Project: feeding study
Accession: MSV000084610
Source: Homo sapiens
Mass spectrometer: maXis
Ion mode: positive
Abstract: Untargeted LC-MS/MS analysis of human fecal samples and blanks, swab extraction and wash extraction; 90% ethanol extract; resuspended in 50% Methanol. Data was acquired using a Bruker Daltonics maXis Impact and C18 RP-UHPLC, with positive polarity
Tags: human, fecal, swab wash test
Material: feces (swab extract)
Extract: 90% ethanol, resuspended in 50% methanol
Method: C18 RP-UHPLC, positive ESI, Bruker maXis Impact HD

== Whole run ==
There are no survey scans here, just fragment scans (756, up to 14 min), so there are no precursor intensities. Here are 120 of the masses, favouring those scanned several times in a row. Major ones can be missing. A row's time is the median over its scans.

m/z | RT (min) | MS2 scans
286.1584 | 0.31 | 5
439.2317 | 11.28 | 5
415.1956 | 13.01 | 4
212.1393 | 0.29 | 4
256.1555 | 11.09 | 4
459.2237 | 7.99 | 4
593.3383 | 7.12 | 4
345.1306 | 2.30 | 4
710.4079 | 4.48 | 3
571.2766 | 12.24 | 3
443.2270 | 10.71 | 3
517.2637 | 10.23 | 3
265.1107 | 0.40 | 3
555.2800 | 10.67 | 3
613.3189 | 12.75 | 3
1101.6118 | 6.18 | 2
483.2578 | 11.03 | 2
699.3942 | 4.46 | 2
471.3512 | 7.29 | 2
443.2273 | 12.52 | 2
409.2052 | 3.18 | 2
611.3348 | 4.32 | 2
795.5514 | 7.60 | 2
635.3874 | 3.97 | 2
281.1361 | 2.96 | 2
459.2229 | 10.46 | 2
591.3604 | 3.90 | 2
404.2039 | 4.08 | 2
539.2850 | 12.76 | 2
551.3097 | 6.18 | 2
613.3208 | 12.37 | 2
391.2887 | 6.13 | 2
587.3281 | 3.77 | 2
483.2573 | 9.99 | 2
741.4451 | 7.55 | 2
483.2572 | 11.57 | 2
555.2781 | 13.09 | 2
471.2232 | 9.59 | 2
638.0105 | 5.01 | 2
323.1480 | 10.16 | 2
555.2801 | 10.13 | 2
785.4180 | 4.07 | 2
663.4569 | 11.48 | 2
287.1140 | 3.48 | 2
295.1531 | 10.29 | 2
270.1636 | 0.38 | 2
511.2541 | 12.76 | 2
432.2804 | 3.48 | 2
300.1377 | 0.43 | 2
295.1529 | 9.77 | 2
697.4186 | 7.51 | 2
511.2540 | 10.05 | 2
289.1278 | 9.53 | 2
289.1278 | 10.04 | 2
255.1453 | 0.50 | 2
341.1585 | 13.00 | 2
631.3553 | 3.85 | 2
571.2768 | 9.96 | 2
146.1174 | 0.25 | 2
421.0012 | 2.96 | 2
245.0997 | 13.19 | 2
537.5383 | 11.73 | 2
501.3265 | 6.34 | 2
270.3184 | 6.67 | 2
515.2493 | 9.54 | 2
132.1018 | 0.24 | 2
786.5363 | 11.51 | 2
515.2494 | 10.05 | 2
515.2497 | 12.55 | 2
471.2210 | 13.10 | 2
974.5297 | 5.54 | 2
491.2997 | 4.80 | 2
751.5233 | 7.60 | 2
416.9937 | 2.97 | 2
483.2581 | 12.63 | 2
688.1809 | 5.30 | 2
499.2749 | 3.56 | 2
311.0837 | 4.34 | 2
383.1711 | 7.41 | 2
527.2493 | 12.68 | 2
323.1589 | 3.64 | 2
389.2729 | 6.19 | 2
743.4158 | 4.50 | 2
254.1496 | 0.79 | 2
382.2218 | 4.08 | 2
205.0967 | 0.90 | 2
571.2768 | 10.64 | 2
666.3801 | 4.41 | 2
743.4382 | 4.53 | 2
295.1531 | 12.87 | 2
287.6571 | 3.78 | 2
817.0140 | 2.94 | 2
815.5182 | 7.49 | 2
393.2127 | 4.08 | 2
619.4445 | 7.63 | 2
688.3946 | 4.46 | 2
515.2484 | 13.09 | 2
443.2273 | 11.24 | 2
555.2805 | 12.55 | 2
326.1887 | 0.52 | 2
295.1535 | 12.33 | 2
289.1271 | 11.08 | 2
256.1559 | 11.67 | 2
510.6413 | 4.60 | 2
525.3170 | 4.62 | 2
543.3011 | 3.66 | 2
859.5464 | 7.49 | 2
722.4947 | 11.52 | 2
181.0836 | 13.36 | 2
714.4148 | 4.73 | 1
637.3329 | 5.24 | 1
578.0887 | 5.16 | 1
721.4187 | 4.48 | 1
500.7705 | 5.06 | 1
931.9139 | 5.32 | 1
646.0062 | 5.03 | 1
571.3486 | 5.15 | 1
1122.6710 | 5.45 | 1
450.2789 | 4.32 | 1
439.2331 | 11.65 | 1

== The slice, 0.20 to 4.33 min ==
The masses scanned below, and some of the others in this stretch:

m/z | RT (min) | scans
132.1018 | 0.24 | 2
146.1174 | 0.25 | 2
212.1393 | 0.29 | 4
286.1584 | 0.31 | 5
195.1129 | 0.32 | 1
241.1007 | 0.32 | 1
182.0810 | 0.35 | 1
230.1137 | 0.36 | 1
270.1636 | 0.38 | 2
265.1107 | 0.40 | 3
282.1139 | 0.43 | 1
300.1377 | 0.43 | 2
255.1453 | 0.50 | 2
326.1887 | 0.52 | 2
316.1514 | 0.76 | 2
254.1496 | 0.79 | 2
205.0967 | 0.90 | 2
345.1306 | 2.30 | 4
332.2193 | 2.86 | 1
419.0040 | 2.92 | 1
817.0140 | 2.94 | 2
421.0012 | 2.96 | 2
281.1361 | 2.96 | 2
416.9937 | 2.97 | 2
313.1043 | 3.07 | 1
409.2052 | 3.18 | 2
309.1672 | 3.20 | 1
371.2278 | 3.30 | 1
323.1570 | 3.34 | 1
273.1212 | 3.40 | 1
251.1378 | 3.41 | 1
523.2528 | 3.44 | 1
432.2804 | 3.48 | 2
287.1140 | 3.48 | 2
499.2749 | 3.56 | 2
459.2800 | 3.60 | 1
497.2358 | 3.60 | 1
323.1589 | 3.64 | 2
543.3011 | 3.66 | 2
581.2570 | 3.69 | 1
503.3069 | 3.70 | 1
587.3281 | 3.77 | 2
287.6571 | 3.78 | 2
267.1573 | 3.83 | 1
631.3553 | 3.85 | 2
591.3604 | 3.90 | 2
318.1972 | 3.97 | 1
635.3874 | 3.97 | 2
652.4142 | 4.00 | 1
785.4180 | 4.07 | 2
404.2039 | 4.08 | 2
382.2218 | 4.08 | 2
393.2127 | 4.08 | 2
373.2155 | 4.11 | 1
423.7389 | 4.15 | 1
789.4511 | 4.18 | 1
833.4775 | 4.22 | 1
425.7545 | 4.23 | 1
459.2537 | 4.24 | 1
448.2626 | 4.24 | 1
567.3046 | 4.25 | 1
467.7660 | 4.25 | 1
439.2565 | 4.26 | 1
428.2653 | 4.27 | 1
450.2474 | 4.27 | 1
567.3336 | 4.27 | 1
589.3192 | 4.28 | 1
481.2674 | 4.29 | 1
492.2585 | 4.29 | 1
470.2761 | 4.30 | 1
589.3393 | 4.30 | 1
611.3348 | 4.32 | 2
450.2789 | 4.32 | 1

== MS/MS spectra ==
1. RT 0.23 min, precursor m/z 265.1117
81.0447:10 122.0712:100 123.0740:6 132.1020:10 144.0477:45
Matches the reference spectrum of Thiamine. Formula C12H17N4OS, ion [M]+, structure Cc1ncc(C[n+]2csc(CCO)c2C)c(=N)[nH]1. Class: Diazines.
Fragment ions:
81.0447 C4H5N2+ (C8H12N2OS lost)
122.0712 C6H8N3+ (C6H9NOS lost)
144.0477 C6H10NOS+ (C6H7N3 lost)

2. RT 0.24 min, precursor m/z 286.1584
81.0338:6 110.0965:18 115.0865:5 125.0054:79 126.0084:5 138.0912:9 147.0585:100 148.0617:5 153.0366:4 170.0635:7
C13H24N3O2S+; most likely C13H23N3O2S as [M+H]+. No structure assigned. (p = 0.98).
Fragment ions:
81.0338 C5H5O+
110.0965 C7H12N+ (C6H12N2O2S lost)
115.0865 C5H11N2O+ (C8H13NOS lost)
125.0054 C6H5OS+ (C7H19N3O lost)
138.0912 C8H12NO+ (C5H12N2OS lost)
147.0585 C5H11N2OS+ (C8H13NO lost)
153.0366 C8H9OS+ (C5H15N3O lost)
170.0635 C8H12NOS+ (C5H12N2O lost)
Structure candidates for C13H23N3O2S [M+H]+, most likely first:
0.08 CNC(C=O)NCCSCc1ccc(CN(C)C)o1
0.06 CN(C)Cc1ccc(CSCCNC(=O)N(C)C)o1 (in silico)
0.86 not listed

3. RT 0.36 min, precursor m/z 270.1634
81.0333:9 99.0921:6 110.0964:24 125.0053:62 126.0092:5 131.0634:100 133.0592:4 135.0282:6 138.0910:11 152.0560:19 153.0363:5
Small ions: 99.0921 C5H11N2+. Candidate ion formulas, none certain: C13H24N3OS+, score 0.10. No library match.

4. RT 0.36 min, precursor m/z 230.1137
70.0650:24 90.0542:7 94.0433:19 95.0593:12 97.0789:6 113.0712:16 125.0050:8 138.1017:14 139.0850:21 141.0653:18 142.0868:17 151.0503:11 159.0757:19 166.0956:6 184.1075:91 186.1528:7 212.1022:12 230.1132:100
C9H16N3O4+; most likely C9H15N3O4 as [M+H]+. No structure assigned. (p = 0.90). Likely class: Carboxylic acids and derivatives.
Fragment ions:
70.0650 C4H8N+ (C5H8N2O4 lost)
90.0542 C3H8NO2+ (C6H8N2O2 lost)
95.0593 C5H7N2+ (C4H9NO4 lost)
113.0712 C5H9N2O+ (C4H7NO3 lost)
138.1017 C7H12N3+ (C2H4O4 lost)
139.0850 C7H11N2O+ (C2H5NO3 lost)
141.0653 C6H9N2O2+ (C3H7NO2 lost)
142.0868 C7H12NO2+ (C2H4N2O2 lost)
151.0503 C7H7N2O2+
159.0757 C6H11N2O3+ (C3H5NO lost)
184.1075 C8H14N3O2+ (CH2O2 lost)
212.1022 C9H14N3O3+ (H2O lost)
230.1132 precursor

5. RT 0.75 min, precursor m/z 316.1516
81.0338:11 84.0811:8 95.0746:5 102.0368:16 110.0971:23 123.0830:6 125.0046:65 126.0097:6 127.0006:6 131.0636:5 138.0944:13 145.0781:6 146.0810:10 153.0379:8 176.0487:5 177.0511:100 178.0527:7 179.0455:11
Small ions: 146.0810 C6H12NO3+, 110.0971 C7H12N+, 84.0811 C5H10N+. Candidate ion formulas, none certain: C14H26N3OS2+, score 0.08. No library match.

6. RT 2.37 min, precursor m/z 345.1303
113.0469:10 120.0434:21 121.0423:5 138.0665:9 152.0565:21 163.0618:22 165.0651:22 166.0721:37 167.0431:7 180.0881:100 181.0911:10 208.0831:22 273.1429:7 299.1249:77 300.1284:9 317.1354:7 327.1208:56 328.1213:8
[M+H]+ of C15H16N6O4; best candidate, uncertain: Nc1nc2c(c(=O)[nH]1)N(C=O)C(CNc1ccc(C(=O)O)cc1)CN2. (p = 0.70).
Fragment ions:
120.0434 C7H6NO+
138.0665 C6H8N3O+
152.0565 C5H6N5O+ (C10H11NO3 lost)
163.0618 C7H7N4O+ (C8H10N2O3 lost)
165.0651 C8H9N2O2+ (C7H8N4O2 lost)
166.0721 C6H8N5O+ (C9H9NO3 lost)
180.0881 C7H10N5O+ (C8H7NO3 lost)
208.0831 C8H10N5O2+ (C7H7NO2 lost)
273.1429 C13H17N6O+ (C2O3 lost)
299.1249 C14H15N6O2+ (CH2O2 lost)
317.1354 C14H17N6O3+ (CO lost)
327.1208 C15H15N6O3+ (H2O lost)
Structure candidates for C15H16N6O4 [M+H]+, most likely first:
0.70 Nc1nc2c(c(=O)[nH]1)N(C=O)C(CNc1ccc(C(=O)O)cc1)CN2
0.05 Nc1nc2c(c(=O)[nH]1)NC(CN(C=O)c1ccc(C(=O)O)cc1)CN2
0.25 not listed

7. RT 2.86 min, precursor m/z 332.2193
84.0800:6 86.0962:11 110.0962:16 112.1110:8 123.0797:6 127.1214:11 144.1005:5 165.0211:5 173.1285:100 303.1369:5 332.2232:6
C15H30N3O5+; most likely C15H29N3O5 as [M+H]+. No structure assigned. (p = 0.94). Likely class: Carboxylic acids and derivatives.
Fragment ions:
84.0800 C5H10N+
86.0962 C5H12N+
110.0962 C7H12N+
112.1110 C7H14N+
123.0797 C8H11O+
127.1214 C7H15N2+
144.1005 C7H14NO2+ (C8H16N2O3 lost)
173.1285 C8H17N2O2+ (C7H13NO3 lost)

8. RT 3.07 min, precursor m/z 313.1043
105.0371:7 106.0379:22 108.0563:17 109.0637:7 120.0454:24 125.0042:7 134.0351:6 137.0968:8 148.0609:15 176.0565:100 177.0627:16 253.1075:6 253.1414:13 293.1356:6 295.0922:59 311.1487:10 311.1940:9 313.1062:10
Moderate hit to Pteroic acid, Nc1nc(=O)c2nc(CNc3ccc(C(=O)O)cc3)cnc2[nH]1; C14H12N6O3 as [M+H]+. The formula is firmer than the structure.
Fragment ions:
108.0563 C5H6N3+
120.0454 C7H6NO+ (C7H7N5O2 lost)
148.0609 C6H6N5+ (C8H7NO3 lost)
176.0565 C7H6N5O+ (C7H7NO2 lost)
295.0922 C14H11N6O2+ (H2O lost)
313.1062 precursor

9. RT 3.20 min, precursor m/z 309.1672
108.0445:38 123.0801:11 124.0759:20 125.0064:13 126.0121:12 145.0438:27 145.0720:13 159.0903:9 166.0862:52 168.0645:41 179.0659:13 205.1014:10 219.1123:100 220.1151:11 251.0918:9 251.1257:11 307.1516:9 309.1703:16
Ion formula probably C17H25O5+. The call may need more than this one scan. Some main peaks are unassigned, so the spectrum may be mixed.

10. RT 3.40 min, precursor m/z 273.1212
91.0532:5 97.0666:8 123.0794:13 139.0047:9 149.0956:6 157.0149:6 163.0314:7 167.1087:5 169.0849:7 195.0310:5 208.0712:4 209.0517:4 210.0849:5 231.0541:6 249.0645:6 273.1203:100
Ion formula C13H18N2NaO3+; adduct and structure open. Another ion of the same compound would help confirm this.

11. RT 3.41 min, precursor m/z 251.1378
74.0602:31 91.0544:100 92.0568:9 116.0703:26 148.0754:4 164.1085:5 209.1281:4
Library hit: Lacosamide; C13H18N2O3; [M+H]+; COCC(NC(C)=O)C(=O)NCc1ccccc1.
Fragment ions:
74.0602 C3H8NO+ (C10H11NO2 lost)
91.0544 C7H7+ benzyl/tropylium
116.0703 C5H10NO2+ (C8H9NO lost)
148.0754 C9H10NO+ (C4H9NO2 lost)
164.1085 C10H14NO+ (C3H5NO2 lost)
209.1281 C11H17N2O2+ (C2H2O lost)

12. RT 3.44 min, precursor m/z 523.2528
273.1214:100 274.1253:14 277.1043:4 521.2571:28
Comes out with scan 11, and together they fit one molecule, C13H18N2O3, as [M+H]+ there and [2M+Na]+ here. C13H18N2O3, seen as [2M+Na]+; assigned to Lacosamide, COCC(NC(C)=O)C(=O)NCc1ccccc1. (p = 0.93) Likely class: Carboxylic acids and derivatives. Another ion of the same compound would help confirm this.

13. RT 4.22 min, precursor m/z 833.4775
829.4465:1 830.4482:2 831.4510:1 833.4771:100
Ion formula probably C36H74NaO19+. Another ion of the same compound would help confirm this.

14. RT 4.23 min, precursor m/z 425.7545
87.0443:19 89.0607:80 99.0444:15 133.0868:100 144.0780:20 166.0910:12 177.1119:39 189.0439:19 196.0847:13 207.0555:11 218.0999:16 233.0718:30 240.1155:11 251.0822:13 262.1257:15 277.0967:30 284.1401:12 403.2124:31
Small ions: 89.0607 C4H9O2+, 87.0443 C4H7O2+. No confident formula. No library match.

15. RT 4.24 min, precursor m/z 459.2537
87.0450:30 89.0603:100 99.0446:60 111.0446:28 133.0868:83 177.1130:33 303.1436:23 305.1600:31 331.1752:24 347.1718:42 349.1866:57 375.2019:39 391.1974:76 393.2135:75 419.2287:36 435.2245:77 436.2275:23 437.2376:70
Small ions: 89.0603 C4H9O2+, 87.0450 C4H7O2+. No confident formula. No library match.

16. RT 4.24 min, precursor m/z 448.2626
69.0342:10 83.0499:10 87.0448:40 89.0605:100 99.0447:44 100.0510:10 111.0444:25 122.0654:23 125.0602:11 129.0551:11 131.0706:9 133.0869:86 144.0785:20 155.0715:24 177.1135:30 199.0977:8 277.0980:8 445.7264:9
Small ions: 89.0605 C4H9O2+, 87.0448 C4H7O2+. No confident formula. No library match.

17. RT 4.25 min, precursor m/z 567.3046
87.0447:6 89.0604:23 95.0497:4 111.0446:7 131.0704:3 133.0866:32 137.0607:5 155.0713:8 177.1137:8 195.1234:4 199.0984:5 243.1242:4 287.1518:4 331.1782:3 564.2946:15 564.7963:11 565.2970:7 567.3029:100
Small ions: 89.0604 C4H9O2+, 87.0447 C4H7O2+. No confident formula. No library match.

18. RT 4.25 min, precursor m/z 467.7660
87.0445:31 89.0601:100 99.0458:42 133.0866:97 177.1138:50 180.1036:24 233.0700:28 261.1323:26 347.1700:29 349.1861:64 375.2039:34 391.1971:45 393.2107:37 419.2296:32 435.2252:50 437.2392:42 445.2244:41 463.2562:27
Small ions: 89.0601 C4H9O2+, 87.0445 C4H7O2+. No confident formula. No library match.

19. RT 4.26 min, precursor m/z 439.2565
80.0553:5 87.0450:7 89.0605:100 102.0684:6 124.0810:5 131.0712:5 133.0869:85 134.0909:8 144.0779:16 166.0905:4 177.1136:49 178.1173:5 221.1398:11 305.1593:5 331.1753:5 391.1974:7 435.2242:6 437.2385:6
Small ions: 89.0605 C4H9O2+, 87.0450 C4H7O2+. No confident formula. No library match.

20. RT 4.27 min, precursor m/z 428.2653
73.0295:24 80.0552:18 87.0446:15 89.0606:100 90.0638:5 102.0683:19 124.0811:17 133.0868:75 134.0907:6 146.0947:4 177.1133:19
Small ions: 89.0606 C4H9O2+, 87.0446 C4H7O2+, 73.0295 C3H5O2+. Candidate ion formulas, none certain: C22H38NO7+, score 0.44. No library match.

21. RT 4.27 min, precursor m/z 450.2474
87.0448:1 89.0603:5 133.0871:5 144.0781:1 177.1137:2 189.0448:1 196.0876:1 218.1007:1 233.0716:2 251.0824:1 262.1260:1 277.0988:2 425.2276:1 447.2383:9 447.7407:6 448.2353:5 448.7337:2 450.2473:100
Small ions: 89.0603 C4H9O2+, 87.0448 C4H7O2+. No confident formula. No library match.

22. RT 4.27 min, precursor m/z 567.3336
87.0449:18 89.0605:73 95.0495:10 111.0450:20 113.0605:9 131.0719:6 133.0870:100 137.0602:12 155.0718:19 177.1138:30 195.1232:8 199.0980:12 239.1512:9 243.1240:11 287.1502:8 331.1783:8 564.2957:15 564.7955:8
Small ions: 89.0605 C4H9O2+, 87.0449 C4H7O2+. Candidate ion formulas, none certain: C34H47O7+, score 0.13. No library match.

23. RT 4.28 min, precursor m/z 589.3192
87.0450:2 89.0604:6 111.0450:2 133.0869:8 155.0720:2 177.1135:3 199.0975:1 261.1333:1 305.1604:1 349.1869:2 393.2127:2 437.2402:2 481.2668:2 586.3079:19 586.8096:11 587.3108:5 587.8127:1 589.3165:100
Small ions: 89.0604 C4H9O2+, 87.0450 C4H7O2+. No confident formula. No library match.

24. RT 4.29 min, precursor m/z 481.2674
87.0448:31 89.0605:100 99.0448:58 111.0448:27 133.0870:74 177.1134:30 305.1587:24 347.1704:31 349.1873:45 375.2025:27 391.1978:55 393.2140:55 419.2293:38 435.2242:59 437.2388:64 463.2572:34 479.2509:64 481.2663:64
Ion formula probably C20H42NaO11+. (p = 0.65).
Fragment ions:
87.0448 C4H7O2+
89.0605 C4H9O2+
99.0448 C5H7O2+
111.0448 C6H7O2+
177.1134 C8H17O4+
305.1587 C12H26NaO7+ (C8H16O4 lost)
347.1704 C14H28NaO8+ (C6H14O3 lost)
393.2140 C18H33O9+
435.2242 C18H36NaO10+ (C2H6O lost)
481.2663 precursor
Structure candidates for C20H42O11 [M+Na]+, most likely first:
0.37 decaethylene glycol, OCCOCCOCCOCCOCCOCCOCCOCCOCCOCCO
0.63 not listed

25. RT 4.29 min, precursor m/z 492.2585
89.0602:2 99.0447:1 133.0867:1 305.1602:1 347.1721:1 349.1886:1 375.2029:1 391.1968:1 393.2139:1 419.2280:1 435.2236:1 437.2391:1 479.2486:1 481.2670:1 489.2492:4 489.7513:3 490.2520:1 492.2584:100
Small ions: 89.0602 C4H9O2+. No confident formula. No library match.

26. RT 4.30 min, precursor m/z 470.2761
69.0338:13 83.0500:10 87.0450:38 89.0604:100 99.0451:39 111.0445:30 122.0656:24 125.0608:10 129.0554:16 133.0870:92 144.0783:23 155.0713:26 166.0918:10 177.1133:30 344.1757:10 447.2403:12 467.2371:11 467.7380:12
Small ions: 89.0604 C4H9O2+, 87.0450 C4H7O2+. No confident formula. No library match.

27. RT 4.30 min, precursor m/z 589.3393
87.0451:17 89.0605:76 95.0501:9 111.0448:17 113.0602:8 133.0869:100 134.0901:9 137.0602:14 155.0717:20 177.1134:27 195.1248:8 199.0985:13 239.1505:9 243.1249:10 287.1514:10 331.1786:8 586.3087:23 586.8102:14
Small ions: 89.0605 C4H9O2+, 87.0451 C4H7O2+. No confident formula. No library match.

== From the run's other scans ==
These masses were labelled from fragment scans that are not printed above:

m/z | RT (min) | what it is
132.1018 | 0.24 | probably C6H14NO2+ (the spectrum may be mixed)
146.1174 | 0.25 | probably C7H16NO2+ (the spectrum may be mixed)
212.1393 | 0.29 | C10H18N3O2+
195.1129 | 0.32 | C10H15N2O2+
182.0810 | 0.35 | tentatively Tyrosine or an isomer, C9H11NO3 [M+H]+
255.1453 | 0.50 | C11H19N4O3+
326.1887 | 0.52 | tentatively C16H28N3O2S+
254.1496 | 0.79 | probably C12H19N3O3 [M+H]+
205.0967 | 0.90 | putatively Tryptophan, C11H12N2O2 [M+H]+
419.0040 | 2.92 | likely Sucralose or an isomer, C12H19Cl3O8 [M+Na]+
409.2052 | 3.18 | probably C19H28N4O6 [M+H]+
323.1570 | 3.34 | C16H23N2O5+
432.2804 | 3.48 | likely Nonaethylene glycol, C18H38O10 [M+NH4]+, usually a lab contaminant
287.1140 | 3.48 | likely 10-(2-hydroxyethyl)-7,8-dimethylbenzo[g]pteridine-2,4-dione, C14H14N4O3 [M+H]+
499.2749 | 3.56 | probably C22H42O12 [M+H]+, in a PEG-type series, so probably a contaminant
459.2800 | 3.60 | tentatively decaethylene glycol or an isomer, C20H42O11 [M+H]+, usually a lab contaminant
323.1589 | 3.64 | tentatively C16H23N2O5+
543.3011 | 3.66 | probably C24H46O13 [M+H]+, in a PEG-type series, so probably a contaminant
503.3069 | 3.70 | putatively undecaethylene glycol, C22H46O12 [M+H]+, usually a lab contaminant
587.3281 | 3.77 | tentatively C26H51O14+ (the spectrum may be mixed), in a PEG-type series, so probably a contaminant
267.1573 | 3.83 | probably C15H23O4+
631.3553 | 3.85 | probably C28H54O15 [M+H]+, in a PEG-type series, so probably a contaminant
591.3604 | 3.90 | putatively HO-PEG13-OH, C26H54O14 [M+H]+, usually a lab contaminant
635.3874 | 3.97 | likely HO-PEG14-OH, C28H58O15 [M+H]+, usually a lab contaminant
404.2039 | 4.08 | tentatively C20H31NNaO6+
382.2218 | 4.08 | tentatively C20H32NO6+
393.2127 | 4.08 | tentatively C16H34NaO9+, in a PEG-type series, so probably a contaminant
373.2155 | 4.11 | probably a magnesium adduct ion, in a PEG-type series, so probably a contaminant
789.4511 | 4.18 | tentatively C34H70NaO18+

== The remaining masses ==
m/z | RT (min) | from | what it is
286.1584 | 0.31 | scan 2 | probably C13H23N3O2S [M+H]+
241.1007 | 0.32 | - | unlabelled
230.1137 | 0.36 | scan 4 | probably C9H15N3O4 [M+H]+
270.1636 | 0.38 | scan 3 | unlabelled
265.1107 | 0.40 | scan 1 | putatively Thiamine, C12H17N4OS [M]+
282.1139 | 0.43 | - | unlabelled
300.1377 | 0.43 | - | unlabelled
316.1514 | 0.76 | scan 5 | unlabelled
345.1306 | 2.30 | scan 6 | tentatively Nc1nc2c(c(=O)[nH]1)N(C=O)C(CNc1ccc(C(=O)O)cc1)CN2, C15H16N6O4 [M+H]+
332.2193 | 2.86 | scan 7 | probably C15H29N3O5 [M+H]+
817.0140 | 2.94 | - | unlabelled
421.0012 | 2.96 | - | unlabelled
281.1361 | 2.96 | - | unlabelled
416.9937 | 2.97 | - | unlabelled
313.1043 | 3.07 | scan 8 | tentatively Pteroic acid or an isomer, C14H12N6O3 [M+H]+
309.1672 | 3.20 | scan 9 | tentatively C17H25O5+ (the spectrum may be mixed)
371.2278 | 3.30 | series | likely a PEG-type polymer or detergent, in a series 44.026 Da apart in neutral mass
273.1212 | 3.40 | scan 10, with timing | probably [M+Na]+ of the molecule that gives 251.1378 (putatively Lacosamide)
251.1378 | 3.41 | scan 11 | putatively Lacosamide, C13H18N2O3 [M+H]+
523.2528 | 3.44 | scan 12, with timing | probably [2M+Na]+ of the molecule that gives 251.1378 (putatively Lacosamide)
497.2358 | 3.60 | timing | probably [M+K]+ of the molecule that gives 459.2800 (tentatively decaethylene glycol or an isomer), usually a lab contaminant
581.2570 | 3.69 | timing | probably [M+K]+ of the molecule that gives 543.3011 (C24H46O13), in a PEG-type series, so probably a contaminant
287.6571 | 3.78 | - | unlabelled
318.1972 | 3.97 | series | likely a PEG-type polymer or detergent, in a series 44.026 Da apart in neutral mass
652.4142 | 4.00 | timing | probably [M+NH4]+ of the molecule that gives 635.3874 (likely HO-PEG14-OH), usually a lab contaminant
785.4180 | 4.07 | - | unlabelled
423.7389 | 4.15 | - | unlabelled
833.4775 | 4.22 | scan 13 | tentatively C36H74NaO19+
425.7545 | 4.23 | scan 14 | unlabelled
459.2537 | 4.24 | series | likely a PEG-type polymer or detergent, in a series 44.026 Da apart in neutral mass
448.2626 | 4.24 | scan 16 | unlabelled
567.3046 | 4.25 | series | likely a PEG-type polymer or detergent, in a series 44.026 Da apart in neutral mass
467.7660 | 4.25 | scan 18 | unlabelled
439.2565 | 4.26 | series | likely a PEG-type polymer or detergent, in a series 44.026 Da apart in neutral mass
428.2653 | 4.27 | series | likely a PEG-type polymer or detergent, in a series 44.026 Da apart in neutral mass
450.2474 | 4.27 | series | likely a PEG-type polymer or detergent, in a series 44.026 Da apart in neutral mass
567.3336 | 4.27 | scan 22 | unlabelled
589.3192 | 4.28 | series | likely a PEG-type polymer or detergent, in a series 44.026 Da apart in neutral mass
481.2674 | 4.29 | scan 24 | tentatively C20H42NaO11+, in a PEG-type series, so probably a contaminant
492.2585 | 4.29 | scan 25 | unlabelled
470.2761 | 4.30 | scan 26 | unlabelled
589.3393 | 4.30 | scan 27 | unlabelled
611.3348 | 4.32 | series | likely a PEG-type polymer or detergent, in a series 44.026 Da apart in neutral mass
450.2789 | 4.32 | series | likely a PEG-type polymer or detergent, in a series 44.026 Da apart in neutral mass

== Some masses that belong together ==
- At 3.41 min, 3 masses probably come from one molecule, putatively Lacosamide (C13H18N2O3): 251.1378 [M+H]+, 273.1212 [M+Na]+ and 523.2528 [2M+Na]+.
- At 3.60 min, 2 masses probably come from one molecule, tentatively decaethylene glycol or an isomer (C20H42O11), usually a lab contaminant: 459.2800 [M+H]+ and 497.2358 [M+K]+.
- At 3.66 min, 2 masses probably come from one molecule, C24H46O13, in a PEG-type series, so probably a contaminant: 543.3011 [M+H]+ and 581.2570 [M+K]+.
- At 3.97 min, 2 masses probably come from one molecule, likely HO-PEG14-OH (C28H58O15), usually a lab contaminant: 635.3874 [M+H]+ and 652.4142 [M+NH4]+.